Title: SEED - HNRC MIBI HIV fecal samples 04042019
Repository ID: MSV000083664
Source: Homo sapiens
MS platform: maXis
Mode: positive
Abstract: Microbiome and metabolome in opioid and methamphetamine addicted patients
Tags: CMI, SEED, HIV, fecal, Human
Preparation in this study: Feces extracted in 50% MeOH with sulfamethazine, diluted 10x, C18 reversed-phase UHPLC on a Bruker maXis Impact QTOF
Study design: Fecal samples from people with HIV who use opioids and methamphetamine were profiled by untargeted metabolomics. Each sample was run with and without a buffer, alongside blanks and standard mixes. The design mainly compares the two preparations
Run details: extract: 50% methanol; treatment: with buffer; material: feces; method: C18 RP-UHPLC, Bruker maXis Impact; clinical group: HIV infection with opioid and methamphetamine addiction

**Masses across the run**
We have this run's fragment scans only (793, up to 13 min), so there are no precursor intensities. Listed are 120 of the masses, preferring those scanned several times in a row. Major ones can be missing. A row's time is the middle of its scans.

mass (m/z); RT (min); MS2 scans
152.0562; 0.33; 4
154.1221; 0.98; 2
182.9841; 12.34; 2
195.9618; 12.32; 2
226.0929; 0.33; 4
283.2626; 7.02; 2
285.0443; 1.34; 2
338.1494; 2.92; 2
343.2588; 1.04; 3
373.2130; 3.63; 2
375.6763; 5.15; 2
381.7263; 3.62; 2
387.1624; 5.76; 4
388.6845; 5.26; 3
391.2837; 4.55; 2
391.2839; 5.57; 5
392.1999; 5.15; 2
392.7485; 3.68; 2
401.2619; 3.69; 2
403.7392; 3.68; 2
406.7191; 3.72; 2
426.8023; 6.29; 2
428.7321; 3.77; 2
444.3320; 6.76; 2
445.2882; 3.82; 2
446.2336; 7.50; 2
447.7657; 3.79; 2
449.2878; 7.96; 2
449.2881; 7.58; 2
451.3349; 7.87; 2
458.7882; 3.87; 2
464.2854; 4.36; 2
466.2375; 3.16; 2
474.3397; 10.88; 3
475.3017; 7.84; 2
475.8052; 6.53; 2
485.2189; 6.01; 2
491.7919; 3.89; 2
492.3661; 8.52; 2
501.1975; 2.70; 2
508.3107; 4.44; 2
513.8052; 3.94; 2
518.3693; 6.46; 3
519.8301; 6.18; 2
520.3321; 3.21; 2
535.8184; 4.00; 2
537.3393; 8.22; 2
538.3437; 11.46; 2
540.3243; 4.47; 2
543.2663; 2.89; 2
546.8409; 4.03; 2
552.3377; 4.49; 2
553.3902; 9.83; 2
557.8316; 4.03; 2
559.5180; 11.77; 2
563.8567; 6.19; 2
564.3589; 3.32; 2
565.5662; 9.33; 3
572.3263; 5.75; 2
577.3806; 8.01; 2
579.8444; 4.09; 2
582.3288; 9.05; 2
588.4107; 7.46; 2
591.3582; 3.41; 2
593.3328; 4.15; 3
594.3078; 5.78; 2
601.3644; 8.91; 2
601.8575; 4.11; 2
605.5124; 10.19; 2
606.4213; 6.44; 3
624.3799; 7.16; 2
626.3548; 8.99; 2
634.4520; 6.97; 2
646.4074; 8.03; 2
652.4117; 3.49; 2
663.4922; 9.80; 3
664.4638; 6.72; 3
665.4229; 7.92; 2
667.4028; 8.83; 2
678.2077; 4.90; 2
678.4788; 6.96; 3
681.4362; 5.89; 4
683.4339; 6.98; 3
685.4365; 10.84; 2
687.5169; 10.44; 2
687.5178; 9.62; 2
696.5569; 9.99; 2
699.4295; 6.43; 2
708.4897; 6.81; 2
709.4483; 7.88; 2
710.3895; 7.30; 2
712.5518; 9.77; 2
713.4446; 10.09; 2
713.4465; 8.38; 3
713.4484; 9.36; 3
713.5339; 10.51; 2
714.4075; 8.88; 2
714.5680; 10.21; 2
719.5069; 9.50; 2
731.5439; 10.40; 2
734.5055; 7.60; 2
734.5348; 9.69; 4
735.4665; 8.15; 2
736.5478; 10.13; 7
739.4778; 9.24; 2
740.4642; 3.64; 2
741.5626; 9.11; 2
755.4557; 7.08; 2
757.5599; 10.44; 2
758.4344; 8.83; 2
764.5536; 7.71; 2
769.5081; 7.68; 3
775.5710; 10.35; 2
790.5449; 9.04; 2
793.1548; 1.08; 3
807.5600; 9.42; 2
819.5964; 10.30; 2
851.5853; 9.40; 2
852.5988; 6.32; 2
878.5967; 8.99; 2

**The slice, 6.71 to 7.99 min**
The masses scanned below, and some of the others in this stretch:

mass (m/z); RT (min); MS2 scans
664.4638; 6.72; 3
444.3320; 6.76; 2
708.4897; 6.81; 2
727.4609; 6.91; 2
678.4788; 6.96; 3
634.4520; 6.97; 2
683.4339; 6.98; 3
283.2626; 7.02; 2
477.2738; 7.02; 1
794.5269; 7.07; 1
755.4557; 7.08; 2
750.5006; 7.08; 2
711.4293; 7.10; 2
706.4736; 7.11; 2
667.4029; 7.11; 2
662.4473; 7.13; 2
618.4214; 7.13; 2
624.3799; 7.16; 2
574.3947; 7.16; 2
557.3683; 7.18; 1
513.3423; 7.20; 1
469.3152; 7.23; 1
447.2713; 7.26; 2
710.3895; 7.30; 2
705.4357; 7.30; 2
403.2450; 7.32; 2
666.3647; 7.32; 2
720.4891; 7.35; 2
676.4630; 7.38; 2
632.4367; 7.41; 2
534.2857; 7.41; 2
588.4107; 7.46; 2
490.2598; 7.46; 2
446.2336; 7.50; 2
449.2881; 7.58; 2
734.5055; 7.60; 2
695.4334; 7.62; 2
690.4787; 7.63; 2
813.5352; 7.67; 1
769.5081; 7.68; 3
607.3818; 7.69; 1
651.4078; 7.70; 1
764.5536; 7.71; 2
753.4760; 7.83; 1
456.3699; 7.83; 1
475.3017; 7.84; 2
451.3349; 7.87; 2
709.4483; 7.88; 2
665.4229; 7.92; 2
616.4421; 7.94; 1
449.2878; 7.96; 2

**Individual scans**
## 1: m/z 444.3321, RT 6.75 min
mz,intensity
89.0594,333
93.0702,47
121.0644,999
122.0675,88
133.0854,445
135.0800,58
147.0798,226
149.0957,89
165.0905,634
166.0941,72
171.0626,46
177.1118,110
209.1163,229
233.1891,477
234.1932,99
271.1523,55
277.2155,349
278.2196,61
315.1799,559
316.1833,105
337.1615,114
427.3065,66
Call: [M+NH4]+ of C24H42O6; best candidate, uncertain: CC(C)(C)CC(C)(C)c1ccc(OCCOCCOCCOCCOCCO)cc1. Estimated probability 0.68.
Structure candidates for C24H42O6 [M+NH4]+, most likely first: CC(C)(C)CC(C)(C)c1ccc(OCCOCCOCCOCCOCCO)cc1 (0.68); CCCCCC(C)(C)c1ccc(OCCOCCOCCOCCOCCO)cc1 (0.04); other (0.28)
Peak assignments: m/z 93.0702 C7H9+; m/z 121.0644 C8H9O+; m/z 135.0800 C9H11O+; m/z 147.0798 C10H11O+; m/z 149.0957 C10H13O+; m/z 165.0905 C10H13O2+; m/z 209.1163 C12H17O3+; m/z 233.1891 C16H25O+; m/z 271.1523 C14H23O5+ (C10H23NO lost); m/z 315.1799 C16H27O6+ (C8H19N lost)

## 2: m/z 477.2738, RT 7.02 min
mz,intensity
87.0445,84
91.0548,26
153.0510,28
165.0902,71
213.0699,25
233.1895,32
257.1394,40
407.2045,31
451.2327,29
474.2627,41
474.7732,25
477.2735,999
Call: Best ion formula, uncertain: C29H37N2O4+. Estimated probability 0.50.
Peak assignments: m/z 87.0445 C4H7O2+; m/z 91.0548 C7H7+; m/z 165.0902 C10H13O2+; m/z 213.0699 C17H9+; m/z 233.1895 C16H25O+; m/z 257.1394 C16H19NO2+•; m/z 477.2735 precursor

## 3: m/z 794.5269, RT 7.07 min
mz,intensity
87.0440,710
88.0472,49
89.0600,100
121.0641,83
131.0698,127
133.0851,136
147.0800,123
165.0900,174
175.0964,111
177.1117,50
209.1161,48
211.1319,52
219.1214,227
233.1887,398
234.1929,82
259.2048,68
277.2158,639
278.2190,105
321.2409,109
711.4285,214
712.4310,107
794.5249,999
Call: Ion C40H76NO14+, likely [M+NH4]+ of C40H72O14; structure open. Estimated probability 0.95.
Structure candidates for C40H72O14 [M+NH4]+, most likely first: CCCCCCCCc1ccc(OCCOCCOCCOCCOCCOCCOCCOCCOCCOCCOCCOCCOC(C)=O)cc1 (0.28); CC(=O)OCCOCCOCCOCCOCCOCCOCCOCCOCCOCCOCCOCCOc1ccc(C(C)(C)CC(C)(C)C)cc1 (in silico) (0.08); other (0.64)
Peak assignments: m/z 87.0440 C4H7O2+; m/z 89.0600 C4H9O2+; m/z 121.0641 C8H9O+; m/z 131.0698 C6H11O3+; m/z 133.0851 C6H13O3+; m/z 147.0800 C10H11O+; m/z 165.0900 C10H13O2+; m/z 175.0964 C8H15O4+; m/z 177.1117 C8H17O4+; m/z 209.1161 C12H17O3+; m/z 211.1319 C12H19O3+; m/z 219.1214 C10H19O5+; m/z 233.1887 C16H25O+; m/z 259.2048 C18H27O+; m/z 277.2158 C18H29O2+; m/z 321.2409 C20H33O3+; m/z 794.5249 precursor

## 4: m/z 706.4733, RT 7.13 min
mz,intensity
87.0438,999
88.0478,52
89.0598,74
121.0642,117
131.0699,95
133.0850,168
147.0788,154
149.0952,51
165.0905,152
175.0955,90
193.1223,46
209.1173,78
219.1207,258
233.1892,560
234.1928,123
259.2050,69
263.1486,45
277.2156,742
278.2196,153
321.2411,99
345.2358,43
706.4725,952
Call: Ion C36H68NO12+, likely [M+NH4]+ of C36H64O12; structure open. Estimated probability 0.98.
Structure candidates for C36H64O12 [M+NH4]+, most likely first: CCCCCCCCc1ccc(OCCOCCOCCOCCOCCOCCOCCOCCOCCOCCOC(C)=O)cc1 (0.20); CC(=O)OCCOCCOCCOCCOCCOCCOCCOCCOCCOCCOc1ccc(C(C)(C)CC(C)(C)C)cc1 (in silico) (0.13); other (0.67)
Peak assignments: m/z 87.0438 C4H7O2+; m/z 89.0598 C4H9O2+; m/z 121.0642 C8H9O+; m/z 131.0699 C6H11O3+; m/z 133.0850 C6H13O3+; m/z 149.0952 C10H13O+; m/z 165.0905 C10H13O2+; m/z 175.0955 C8H15O4+; m/z 193.1223 C12H17O2+; m/z 209.1173 C12H17O3+; m/z 233.1892 C16H25O+; m/z 259.2050 C18H27O+; m/z 263.1486 C12H23O6+; m/z 277.2156 C18H29O2+; m/z 321.2411 C20H33O3+; m/z 706.4725 precursor

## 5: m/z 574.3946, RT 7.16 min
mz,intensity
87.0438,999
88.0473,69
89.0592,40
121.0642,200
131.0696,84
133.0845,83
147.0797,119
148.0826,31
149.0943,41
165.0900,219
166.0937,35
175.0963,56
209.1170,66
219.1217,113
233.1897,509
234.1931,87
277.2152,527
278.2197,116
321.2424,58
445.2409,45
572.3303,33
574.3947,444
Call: Ion C30H56NO9+, likely [M+NH4]+ of C30H52O9; structure open. Estimated probability 0.99.
Structure candidates for C30H52O9 [M+NH4]+, most likely first: CC(=O)OCCOCCOCCOCCOCCOCCOCCOc1ccc(C(C)(C)CC(C)(C)C)cc1 (in silico) (0.18); CCCCCCCCc1ccc(OCCOCCOCCOCCOCCOCCOCCOC(C)=O)cc1 (0.17); CCCCCCCCc1ccc(OCCOCCOCCOCCOCCOCCOCCOCC=O)cc1 (0.04); other (0.61)
Peak assignments: m/z 87.0438 C4H7O2+; m/z 121.0642 C8H9O+; m/z 131.0696 C6H11O3+; m/z 133.0845 C6H13O3+; m/z 147.0797 C10H11O+; m/z 165.0900 C10H13O2+; m/z 175.0963 C8H15O4+; m/z 209.1170 C12H17O3+; m/z 219.1217 C10H19O5+; m/z 233.1897 C16H25O+; m/z 277.2152 C18H29O2+; m/z 321.2424 C20H33O3+; m/z 445.2409 C22H37O9+ (C8H19N lost); m/z 574.3947 precursor

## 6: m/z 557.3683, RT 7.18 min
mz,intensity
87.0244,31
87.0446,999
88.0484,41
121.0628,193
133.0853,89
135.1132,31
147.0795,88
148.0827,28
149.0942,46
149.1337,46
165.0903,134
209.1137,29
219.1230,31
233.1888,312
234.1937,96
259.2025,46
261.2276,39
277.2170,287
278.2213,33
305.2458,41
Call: Appears at about the same time as scan 5, and together they fit one molecule, C30H52O9, as [M+NH4]+ there and [M+H]+ here. That would make the ion C30H53O9+.
Peak assignments: m/z 87.0446 C4H7O2+; m/z 133.0853 C6H13O3+; m/z 147.0795 C10H11O+; m/z 165.0903 C10H13O2+; m/z 233.1888 C16H25O+; m/z 305.2458 C20H33O2+

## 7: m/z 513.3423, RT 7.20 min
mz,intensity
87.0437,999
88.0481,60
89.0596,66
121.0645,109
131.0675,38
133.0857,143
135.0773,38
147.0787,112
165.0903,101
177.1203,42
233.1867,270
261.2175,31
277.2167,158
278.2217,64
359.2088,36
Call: [M+H]+ of C28H48O8; best candidate, uncertain: CCCCCCCCc1ccc(OCCOCCOCCOCCOCCOCCOC(C)=O)cc1. Estimated probability 0.65.
Structure candidates for C28H48O8 [M+H]+, most likely first: CCCCCCCCc1ccc(OCCOCCOCCOCCOCCOCCOC(C)=O)cc1 (0.65); other (0.35)
Peak assignments: m/z 87.0437 C4H7O2+; m/z 121.0645 C8H9O+; m/z 165.0903 C10H13O2+

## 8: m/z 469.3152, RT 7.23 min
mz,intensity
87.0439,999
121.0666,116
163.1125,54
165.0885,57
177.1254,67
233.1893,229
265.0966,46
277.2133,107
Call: Best ion formula, uncertain: C26H45O7+. Another ion of the same compound would help confirm this. Estimated probability 0.75.
Peak assignments: m/z 87.0439 C4H7O2+; m/z 233.1893 C16H25O+

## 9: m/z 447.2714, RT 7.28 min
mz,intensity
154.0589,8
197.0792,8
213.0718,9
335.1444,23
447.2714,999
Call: The ion is C24H40NaO6+. Estimated probability 0.91.
Peak assignments: m/z 197.0792 C10H13O4+; m/z 213.0718 C8H14NaO5+; m/z 335.1444 C16H24NaO6+ (C8H16 lost); m/z 447.2714 precursor

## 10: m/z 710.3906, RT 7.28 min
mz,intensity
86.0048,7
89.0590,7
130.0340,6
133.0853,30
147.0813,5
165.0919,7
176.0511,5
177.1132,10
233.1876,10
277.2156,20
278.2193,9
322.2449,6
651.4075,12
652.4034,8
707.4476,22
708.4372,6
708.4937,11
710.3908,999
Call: By mass alone: 133.0853 C6H13O3+, 89.0590 C4H9O2+. Formula: undetermined. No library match.

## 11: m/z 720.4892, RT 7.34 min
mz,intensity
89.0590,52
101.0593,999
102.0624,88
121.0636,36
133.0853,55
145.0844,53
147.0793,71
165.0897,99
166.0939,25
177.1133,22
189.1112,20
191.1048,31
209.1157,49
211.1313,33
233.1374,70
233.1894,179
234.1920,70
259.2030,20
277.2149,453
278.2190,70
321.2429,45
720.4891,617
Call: Ion C37H70NO12+, likely [M+NH4]+ of C37H66O12; structure open. Estimated probability 0.98.
Structure candidates for C37H66O12 [M+NH4]+, most likely first: CCCCCCCCc1ccc(OCCOCCOCCOCCOCCOCCOCCOCCOCCOCCOC(=O)CC)cc1 (in silico) (0.16); CCC(=O)OCCOCCOCCOCCOCCOCCOCCOCCOCCOCCOc1ccc(C(C)(C)CC(C)(C)C)cc1 (in silico) (0.06); CCCCCCCCc1ccc(OCCOCCOCCOCCOCCOCCOCCOCCOCCOCCC(=O)OCC)cc1 (0.05); other (0.73)
Peak assignments: m/z 89.0590 C4H9O2+; m/z 101.0593 C5H9O2+; m/z 133.0853 C6H13O3+; m/z 145.0844 C7H13O3+; m/z 147.0793 C10H11O+; m/z 165.0897 C10H13O2+; m/z 209.1157 C12H17O3+; m/z 233.1374 C11H21O5+; m/z 233.1894 C16H25O+; m/z 277.2149 C18H29O2+; m/z 720.4891 precursor

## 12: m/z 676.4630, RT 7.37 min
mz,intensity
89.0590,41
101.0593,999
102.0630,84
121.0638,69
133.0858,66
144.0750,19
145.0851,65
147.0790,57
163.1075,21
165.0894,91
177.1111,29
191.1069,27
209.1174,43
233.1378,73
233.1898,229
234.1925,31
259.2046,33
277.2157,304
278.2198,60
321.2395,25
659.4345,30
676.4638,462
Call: Ion C35H66NO11+, likely [M+NH4]+ of C35H62O11; structure open. Estimated probability 0.98.
Structure candidates for C35H62O11 [M+NH4]+, most likely first: CCC(=O)OCCOCCOCCOCCOCCOCCOCCOCCOCCOc1ccc(C(C)(C)CC(C)(C)C)cc1 (in silico) (0.11); other (0.89)
Peak assignments: m/z 89.0590 C4H9O2+; m/z 101.0593 C5H9O2+; m/z 121.0638 C8H9O+; m/z 133.0858 C6H13O3+; m/z 145.0851 C7H13O3+; m/z 147.0790 C10H11O+; m/z 165.0894 C10H13O2+; m/z 209.1174 C12H17O3+; m/z 233.1378 C11H21O5+; m/z 233.1898 C16H25O+; m/z 277.2157 C18H29O2+; m/z 676.4638 precursor

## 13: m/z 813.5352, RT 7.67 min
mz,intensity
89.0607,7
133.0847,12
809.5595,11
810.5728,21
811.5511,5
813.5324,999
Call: Best ion formula, uncertain: C42H78NaO13+. Another ion of the same compound would help confirm this.

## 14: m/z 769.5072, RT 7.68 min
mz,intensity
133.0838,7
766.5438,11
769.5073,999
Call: The ion is C40H74NaO12+. Another ion of the same compound would help confirm this.

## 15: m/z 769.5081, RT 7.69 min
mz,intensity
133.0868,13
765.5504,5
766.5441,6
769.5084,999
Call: Best ion formula, uncertain: C40H74NaO12+. Another ion of the same compound would help confirm this.

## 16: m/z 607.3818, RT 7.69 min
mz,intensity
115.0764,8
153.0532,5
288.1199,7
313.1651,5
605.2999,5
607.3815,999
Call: The ion is C32H56NaO9+. Another ion of the same compound would help confirm this.

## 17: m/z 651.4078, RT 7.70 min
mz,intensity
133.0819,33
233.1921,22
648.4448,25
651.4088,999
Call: The ion is C34H60NaO10+. Another ion of the same compound would help confirm this.

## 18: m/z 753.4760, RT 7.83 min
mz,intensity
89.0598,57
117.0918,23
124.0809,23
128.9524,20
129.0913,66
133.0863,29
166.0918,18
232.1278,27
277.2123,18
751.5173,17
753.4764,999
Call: Best ion formula, uncertain: C39H70NaO12+. Another ion of the same compound would help confirm this. Estimated probability 0.65.
Peak assignments: m/z 89.0598 C4H9O2+; m/z 129.0913 C7H13O2+; m/z 133.0863 C6H13O3+; m/z 277.2123 C16H30NaO2+; m/z 753.4764 precursor

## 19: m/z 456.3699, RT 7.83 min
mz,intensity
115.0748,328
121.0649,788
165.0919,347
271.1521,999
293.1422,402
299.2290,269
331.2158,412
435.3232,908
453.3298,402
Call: The ion is C26H50NO5+. A better scan would help confirm this.

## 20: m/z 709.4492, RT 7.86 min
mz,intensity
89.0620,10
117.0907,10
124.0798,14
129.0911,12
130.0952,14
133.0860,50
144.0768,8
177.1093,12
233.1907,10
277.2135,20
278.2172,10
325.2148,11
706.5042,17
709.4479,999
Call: Ion C37H66NaO11+, likely [M+Na]+ of C37H66O11; structure open. Another ion of the same compound would help confirm this. Estimated probability 0.87.
Peak assignments: m/z 117.0907 C6H13O2+; m/z 129.0911 C7H13O2+; m/z 277.2135 C16H30NaO2+; m/z 325.2148 C22H29O2+; m/z 709.4479 precursor

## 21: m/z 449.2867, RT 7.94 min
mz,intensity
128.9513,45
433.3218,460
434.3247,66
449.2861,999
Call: Best ion formula, uncertain: C24H42NaO6+. Another ion of the same compound would help confirm this.

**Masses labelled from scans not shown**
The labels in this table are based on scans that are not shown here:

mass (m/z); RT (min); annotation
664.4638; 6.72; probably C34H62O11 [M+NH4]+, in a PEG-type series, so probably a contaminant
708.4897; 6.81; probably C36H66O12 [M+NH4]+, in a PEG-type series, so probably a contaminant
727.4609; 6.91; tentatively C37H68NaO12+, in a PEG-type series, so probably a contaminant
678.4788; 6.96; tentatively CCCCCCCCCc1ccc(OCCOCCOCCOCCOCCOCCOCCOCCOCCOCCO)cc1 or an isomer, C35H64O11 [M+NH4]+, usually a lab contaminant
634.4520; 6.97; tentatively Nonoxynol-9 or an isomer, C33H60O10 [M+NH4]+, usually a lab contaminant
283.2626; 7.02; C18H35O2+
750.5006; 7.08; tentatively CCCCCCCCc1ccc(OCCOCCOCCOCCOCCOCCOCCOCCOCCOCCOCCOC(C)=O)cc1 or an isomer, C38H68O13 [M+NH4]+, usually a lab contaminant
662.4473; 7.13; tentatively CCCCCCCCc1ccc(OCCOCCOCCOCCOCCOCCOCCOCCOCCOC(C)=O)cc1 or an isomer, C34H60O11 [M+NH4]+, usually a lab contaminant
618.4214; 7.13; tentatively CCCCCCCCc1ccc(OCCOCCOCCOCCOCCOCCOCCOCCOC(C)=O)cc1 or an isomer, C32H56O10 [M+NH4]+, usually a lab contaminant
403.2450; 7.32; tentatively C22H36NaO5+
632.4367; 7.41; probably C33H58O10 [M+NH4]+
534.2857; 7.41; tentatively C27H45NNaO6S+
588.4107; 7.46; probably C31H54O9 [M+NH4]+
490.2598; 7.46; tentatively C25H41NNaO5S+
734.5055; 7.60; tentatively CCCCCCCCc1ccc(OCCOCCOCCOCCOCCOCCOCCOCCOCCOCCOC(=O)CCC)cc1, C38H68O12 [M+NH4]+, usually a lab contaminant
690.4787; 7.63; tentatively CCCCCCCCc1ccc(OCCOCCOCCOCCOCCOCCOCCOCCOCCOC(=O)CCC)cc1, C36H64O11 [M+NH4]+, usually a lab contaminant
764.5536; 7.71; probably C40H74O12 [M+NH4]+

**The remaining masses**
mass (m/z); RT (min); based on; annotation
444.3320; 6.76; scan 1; tentatively CC(C)(C)CC(C)(C)c1ccc(OCCOCCOCCOCCOCCO)cc1, C24H42O6 [M+NH4]+, usually a lab contaminant
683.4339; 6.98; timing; probably [M+Na]+ of the molecule that gives 678.4788 (C35H64O11), usually a lab contaminant
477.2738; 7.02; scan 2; tentatively C29H37N2O4+
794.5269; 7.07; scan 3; probably C40H72O14 [M+NH4]+, in a PEG-type series, so probably a contaminant
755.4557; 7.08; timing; probably [M+Na]+ of the molecule that gives 750.5006 (C38H68O13), usually a lab contaminant
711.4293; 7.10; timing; probably [M+Na]+ of the molecule that gives 706.4736 (C36H64O12), in a PEG-type series, so probably a contaminant
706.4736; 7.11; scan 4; probably C36H64O12 [M+NH4]+, in a PEG-type series, so probably a contaminant
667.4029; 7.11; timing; probably [M+Na]+ of the molecule that gives 662.4473 (C34H60O11), usually a lab contaminant
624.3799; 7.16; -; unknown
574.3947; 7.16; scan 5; probably C30H52O9 [M+NH4]+, in a PEG-type series, so probably a contaminant
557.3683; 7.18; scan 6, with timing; probably [M+H]+ of the molecule that gives 574.3947 (C30H52O9), in a PEG-type series, so probably a contaminant
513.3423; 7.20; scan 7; tentatively CCCCCCCCc1ccc(OCCOCCOCCOCCOCCOCCOC(C)=O)cc1, C28H48O8 [M+H]+, usually a lab contaminant
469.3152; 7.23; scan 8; tentatively C26H45O7+
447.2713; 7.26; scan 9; C24H40NaO6+
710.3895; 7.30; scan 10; unknown
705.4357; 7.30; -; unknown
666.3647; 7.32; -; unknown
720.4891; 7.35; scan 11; probably C37H66O12 [M+NH4]+
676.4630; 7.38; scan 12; probably C35H62O11 [M+NH4]+
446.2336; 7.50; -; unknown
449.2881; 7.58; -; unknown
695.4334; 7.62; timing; probably [M+Na]+ of the molecule that gives 690.4787 (C36H64O11), usually a lab contaminant
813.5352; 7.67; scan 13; tentatively C42H78NaO13+
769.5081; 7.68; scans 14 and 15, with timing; probably [M+Na]+ of the molecule that gives 764.5536 (C40H74O12)
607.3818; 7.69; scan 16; probably C32H56NaO9+, in a PEG-type series, so probably a contaminant
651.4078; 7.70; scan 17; probably C34H60NaO10+, in a PEG-type series, so probably a contaminant
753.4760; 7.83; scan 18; tentatively C39H70NaO12+
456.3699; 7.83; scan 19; probably C26H50NO5+
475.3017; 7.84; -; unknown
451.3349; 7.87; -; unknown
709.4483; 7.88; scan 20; probably C37H66O11 [M+Na]+
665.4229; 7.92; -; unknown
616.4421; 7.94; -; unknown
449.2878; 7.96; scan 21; tentatively C24H42NaO6+

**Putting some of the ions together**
- At 6.96 min, 2 masses probably come from one molecule, tentatively CCCCCCCCCc1ccc(OCCOCCOCCOCCOCCOCCOCCOCCOCCOCCO)cc1 or an isomer (C35H64O11), usually a lab contaminant: 678.4788 [M+NH4]+ and 683.4339 [M+Na]+.
- At 7.08 min, 2 masses probably come from one molecule, tentatively CCCCCCCCc1ccc(OCCOCCOCCOCCOCCOCCOCCOCCOCCOCCOCCOC(C)=O)cc1 or an isomer (C38H68O13), usually a lab contaminant: 750.5006 [M+NH4]+ and 755.4557 [M+Na]+.
- At 7.11 min, 2 masses probably come from one molecule, C36H64O12, in a PEG-type series, so probably a contaminant: 706.4736 [M+NH4]+ and 711.4293 [M+Na]+.
- At 7.13 min, 2 masses probably come from one molecule, tentatively CCCCCCCCc1ccc(OCCOCCOCCOCCOCCOCCOCCOCCOCCOC(C)=O)cc1 or an isomer (C34H60O11), usually a lab contaminant: 662.4473 [M+NH4]+ and 667.4029 [M+Na]+.
- At 7.16 min, 2 masses probably come from one molecule, C30H52O9, in a PEG-type series, so probably a contaminant: 574.3947 [M+NH4]+ and 557.3683 [M+H]+.
- At 7.63 min, 2 masses probably come from one molecule, tentatively CCCCCCCCc1ccc(OCCOCCOCCOCCOCCOCCOCCOCCOCCOC(=O)CCC)cc1 (C36H64O11), usually a lab contaminant: 690.4787 [M+NH4]+ and 695.4334 [M+Na]+.
- At 7.71 min, 2 masses probably come from one molecule, C40H74O12: 764.5536 [M+NH4]+ and 769.5081 [M+Na]+.